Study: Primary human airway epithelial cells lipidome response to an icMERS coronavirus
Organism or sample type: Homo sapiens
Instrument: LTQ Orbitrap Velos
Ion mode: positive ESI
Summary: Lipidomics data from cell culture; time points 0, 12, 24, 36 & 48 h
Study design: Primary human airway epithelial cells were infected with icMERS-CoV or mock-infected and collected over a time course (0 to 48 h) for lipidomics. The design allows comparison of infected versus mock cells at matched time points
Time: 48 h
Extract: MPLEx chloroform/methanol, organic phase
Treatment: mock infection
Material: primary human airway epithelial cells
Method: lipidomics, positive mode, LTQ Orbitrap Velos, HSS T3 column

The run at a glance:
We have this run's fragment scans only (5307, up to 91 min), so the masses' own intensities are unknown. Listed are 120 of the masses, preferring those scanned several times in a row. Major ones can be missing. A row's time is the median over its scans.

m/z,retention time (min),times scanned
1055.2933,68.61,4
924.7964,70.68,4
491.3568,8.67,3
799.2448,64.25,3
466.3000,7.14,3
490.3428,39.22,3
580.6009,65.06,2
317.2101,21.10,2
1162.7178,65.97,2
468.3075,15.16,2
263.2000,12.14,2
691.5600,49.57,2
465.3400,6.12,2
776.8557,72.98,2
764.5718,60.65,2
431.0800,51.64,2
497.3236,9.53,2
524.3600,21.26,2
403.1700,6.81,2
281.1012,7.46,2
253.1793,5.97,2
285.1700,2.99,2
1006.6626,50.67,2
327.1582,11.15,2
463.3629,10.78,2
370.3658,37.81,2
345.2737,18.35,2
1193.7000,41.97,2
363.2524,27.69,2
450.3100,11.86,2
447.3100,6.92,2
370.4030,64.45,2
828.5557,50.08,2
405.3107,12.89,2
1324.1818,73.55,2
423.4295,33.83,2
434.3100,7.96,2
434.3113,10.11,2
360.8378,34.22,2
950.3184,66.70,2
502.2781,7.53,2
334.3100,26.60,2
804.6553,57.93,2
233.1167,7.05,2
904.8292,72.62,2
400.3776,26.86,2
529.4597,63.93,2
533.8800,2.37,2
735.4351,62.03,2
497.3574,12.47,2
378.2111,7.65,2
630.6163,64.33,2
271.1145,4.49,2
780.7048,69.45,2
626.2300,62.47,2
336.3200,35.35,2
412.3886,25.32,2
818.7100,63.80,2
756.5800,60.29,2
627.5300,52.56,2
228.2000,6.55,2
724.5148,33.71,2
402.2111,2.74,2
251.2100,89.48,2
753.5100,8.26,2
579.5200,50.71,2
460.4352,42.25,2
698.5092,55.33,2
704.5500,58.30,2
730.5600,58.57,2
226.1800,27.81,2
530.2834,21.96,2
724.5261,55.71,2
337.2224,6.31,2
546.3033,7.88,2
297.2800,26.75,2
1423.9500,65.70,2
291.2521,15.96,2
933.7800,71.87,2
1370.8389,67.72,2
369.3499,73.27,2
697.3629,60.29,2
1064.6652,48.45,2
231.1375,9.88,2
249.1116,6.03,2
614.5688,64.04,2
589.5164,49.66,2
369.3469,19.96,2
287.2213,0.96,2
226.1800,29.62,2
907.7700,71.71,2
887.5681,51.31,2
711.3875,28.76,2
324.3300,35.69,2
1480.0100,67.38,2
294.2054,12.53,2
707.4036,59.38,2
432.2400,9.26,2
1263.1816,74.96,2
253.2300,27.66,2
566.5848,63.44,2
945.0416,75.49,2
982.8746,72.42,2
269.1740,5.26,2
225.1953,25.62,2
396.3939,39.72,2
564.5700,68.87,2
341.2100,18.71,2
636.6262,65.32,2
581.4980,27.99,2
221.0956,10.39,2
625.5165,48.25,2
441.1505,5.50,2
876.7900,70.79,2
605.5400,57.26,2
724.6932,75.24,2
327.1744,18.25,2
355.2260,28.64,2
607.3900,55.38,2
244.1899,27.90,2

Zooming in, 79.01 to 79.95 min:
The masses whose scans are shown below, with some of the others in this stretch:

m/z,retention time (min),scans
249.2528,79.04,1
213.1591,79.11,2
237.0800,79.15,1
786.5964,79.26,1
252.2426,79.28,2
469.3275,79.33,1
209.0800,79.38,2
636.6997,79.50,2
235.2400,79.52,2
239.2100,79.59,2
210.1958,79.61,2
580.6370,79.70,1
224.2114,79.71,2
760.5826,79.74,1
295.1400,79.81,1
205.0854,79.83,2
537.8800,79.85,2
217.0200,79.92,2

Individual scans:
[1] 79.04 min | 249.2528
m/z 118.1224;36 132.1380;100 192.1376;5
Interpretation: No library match. No formula scored well. Small ions: 132.1380 C7H18NO+, 118.1224 C6H16NO+.

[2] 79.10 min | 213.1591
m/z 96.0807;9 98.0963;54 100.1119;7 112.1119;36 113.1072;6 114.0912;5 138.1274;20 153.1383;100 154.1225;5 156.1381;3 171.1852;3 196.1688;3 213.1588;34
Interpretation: Likely formula C11H20N2O2 ([M+H]+, ion C11H21N2O2+).
Assigned peaks: 213.1588 precursor; 154.1225 C9H16NO+ (loss of C2H5NO); 153.1383 C9H17N2+ (loss of C2H4O2); 138.1274 C9H16N+ (loss of C2H5NO2); 114.0912 C6H12NO+ (loss of C5H9NO); 113.1072 C6H13N2+ (loss of C5H8O2); 112.1119 C7H14N+ (loss of C4H7NO2); 100.1119 C6H14N+ (loss of C5H7NO2); 98.0963 C6H12N+ (loss of C5H9NO2); 96.0807 C6H10N+ (loss of C5H11NO2)

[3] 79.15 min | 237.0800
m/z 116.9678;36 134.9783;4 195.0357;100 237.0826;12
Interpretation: Reads as inorganic or metal-containing ion.

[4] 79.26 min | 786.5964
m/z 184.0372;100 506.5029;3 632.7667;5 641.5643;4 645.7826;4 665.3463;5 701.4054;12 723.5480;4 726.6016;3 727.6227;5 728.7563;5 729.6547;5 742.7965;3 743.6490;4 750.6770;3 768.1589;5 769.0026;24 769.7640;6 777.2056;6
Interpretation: Tentative composition C44H85NO8P+. Likely class: Glycerophospholipids.
Assigned peaks: 184.0372 C4H11NO5P+

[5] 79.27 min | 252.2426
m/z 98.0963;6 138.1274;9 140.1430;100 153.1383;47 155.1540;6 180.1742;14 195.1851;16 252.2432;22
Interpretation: Likely formula C15H29N3 ([M+H]+, ion C15H30N3+).
Assigned peaks: 252.2432 precursor; 195.1851 C12H23N2+ (loss of C3H7N); 180.1742 C12H22N+ (loss of C3H8N2); 155.1540 C9H19N2+ (loss of C6H11N); 153.1383 C9H17N2+ (loss of C6H13N); 140.1430 C9H18N+ (loss of C6H12N2); 138.1274 C9H16N+ (loss of C6H14N2); 98.0963 C6H12N+ (loss of C9H18N2)

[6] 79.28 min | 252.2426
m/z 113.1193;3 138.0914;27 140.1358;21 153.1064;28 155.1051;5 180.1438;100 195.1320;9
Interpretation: The ion is C15H30N3+. A better scan would help confirm this. Some main peaks are unassigned, so the spectrum may be mixed.

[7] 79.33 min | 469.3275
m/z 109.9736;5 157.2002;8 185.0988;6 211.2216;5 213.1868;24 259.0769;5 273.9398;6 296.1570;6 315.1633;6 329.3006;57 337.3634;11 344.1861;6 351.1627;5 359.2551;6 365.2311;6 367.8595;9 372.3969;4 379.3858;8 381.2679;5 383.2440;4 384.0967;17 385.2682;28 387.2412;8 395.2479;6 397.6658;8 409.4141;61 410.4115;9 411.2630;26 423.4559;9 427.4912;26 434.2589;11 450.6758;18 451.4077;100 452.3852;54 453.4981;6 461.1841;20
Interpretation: Tentative composition C28H46NaO4+. This ion alone may not settle the call.

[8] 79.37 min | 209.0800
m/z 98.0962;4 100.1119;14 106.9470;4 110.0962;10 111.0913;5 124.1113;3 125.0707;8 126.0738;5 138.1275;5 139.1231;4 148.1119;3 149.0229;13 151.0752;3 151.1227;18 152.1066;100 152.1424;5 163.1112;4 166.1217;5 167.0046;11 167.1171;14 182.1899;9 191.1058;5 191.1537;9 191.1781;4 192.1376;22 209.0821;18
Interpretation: Reads as inorganic or metal-containing ion. A better scan would help confirm this.

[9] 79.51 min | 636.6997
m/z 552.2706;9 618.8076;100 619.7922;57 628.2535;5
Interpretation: Tentative composition C43H90NO+.

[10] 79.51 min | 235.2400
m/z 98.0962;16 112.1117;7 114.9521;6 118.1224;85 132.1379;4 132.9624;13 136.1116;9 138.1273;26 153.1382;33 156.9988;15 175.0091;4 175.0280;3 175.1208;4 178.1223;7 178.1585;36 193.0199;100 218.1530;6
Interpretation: Possibly a dimer of the ion at 118.1224. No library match. No formula scored well.

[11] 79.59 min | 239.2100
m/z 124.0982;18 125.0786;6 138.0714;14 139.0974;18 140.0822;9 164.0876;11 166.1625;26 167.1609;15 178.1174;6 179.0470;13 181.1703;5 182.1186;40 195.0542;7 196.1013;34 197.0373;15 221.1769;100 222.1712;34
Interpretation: The ion is C14H27N2O+. A better scan would help confirm this. Some main peaks are unassigned, so the spectrum may be mixed.

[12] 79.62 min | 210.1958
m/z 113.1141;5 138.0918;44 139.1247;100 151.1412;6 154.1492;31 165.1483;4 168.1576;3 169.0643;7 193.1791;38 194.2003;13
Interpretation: The ion is C12H24N3+. A better scan would help confirm this. Some main peaks are unassigned, so the spectrum may be mixed.

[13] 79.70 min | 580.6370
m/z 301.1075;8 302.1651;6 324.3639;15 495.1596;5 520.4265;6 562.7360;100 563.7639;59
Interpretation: Reads as inorganic or metal-containing ion. A better scan would help confirm this.

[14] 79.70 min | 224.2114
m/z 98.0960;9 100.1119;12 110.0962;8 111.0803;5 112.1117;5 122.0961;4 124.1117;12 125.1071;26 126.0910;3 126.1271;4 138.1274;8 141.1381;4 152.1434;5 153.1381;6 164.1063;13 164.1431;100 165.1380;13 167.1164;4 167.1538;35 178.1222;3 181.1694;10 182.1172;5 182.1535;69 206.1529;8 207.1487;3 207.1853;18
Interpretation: Likely formula C13H25N3 ([M+H]+, ion C13H26N3+).
Assigned peaks: 207.1853 C13H23N2+ (loss of NH3); 181.1694 C11H21N2+ (loss of C2H5N); 167.1538 C10H19N2+ (loss of C3H7N); 165.1380 C10H17N2+ (loss of C3H9N); 164.1431 C11H18N+ (loss of C2H8N2); 153.1381 C9H17N2+ (loss of C4H9N); 152.1434 C10H18N+ (loss of C3H8N2); 138.1274 C9H16N+ (loss of C4H10N2); 126.1271 C8H16N+ (loss of C5H10N2); 125.1071 C7H13N2+ (loss of C6H13N); 124.1117 C8H14N+ (loss of C5H12N2); 112.1117 C7H14N+ (loss of C6H12N2); 110.0962 C7H12N+ (loss of C6H14N2); 100.1119 C6H14N+ (loss of C7H12N2); 98.0960 C6H12N+ (loss of C7H14N2)
Chance of each structure for C13H25N3 [M+H]+: CC(C)C1N2CC3(C)CN1CC(C)(C2)C3N 0.11; not listed 0.89

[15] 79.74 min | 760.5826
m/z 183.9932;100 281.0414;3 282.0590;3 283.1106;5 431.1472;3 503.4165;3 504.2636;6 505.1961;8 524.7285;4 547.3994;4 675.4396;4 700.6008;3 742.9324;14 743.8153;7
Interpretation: Tentative composition C42H83NO8P+. A better scan would help confirm this.

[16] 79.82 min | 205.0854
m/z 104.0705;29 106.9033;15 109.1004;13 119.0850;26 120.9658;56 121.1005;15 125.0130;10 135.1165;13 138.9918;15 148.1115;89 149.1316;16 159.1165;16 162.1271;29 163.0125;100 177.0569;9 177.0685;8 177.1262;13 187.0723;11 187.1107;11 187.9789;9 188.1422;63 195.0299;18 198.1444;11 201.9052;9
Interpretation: Tentative composition C12H13O3+. This spectrum alone may not be enough to confirm it.

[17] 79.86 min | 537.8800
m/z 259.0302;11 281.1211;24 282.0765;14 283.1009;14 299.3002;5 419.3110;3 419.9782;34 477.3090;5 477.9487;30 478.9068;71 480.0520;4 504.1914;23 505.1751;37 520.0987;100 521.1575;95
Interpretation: Reads as inorganic or metal-containing ion. A better scan would help confirm this.

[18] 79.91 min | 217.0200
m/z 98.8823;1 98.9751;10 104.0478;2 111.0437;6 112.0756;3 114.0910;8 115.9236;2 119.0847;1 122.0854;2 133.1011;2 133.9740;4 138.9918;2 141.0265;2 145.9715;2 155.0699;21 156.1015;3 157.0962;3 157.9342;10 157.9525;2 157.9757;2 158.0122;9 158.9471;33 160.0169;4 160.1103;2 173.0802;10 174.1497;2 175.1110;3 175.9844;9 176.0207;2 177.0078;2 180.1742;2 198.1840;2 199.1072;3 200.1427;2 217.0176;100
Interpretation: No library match. No formula scored well.

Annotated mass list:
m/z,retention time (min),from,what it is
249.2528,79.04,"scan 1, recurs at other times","unassigned (perhaps background, or a peak's tail)"
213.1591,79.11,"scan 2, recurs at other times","probably C11H20N2O2 [M+H]+ (perhaps background, or a peak's tail)"
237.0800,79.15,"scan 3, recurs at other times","probably an inorganic or metal-containing ion (perhaps background, or a peak's tail)"
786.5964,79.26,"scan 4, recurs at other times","tentatively C44H85NO8P+ (perhaps background, or a peak's tail)"
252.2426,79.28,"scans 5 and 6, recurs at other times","probably C15H29N3 [M+H]+ (perhaps background, or a peak's tail)"
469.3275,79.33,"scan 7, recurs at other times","tentatively C28H46NaO4+ (perhaps background, or a peak's tail)"
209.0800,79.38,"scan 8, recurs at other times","probably an inorganic or metal-containing ion (perhaps background, or a peak's tail)"
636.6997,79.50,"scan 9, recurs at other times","tentatively C43H90NO+ (perhaps background, or a peak's tail)"
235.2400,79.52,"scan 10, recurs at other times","unassigned (perhaps background, or a peak's tail)"
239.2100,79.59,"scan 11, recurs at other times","probably C14H27N2O+ (the spectrum may be mixed) (perhaps background, or a peak's tail)"
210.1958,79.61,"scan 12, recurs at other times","probably C12H24N3+ (the spectrum may be mixed) (perhaps background, or a peak's tail)"
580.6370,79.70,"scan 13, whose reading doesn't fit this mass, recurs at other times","unassigned (perhaps background, or a peak's tail)"
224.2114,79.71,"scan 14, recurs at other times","probably C13H25N3 [M+H]+ (perhaps background, or a peak's tail)"
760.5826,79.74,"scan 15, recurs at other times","tentatively C42H83NO8P+ (perhaps background, or a peak's tail)"
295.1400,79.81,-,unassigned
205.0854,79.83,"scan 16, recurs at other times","tentatively C12H13O3+ (perhaps background, or a peak's tail)"
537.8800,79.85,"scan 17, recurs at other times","probably an inorganic or metal-containing ion (perhaps background, or a peak's tail)"
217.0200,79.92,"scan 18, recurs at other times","unassigned (perhaps background, or a peak's tail)"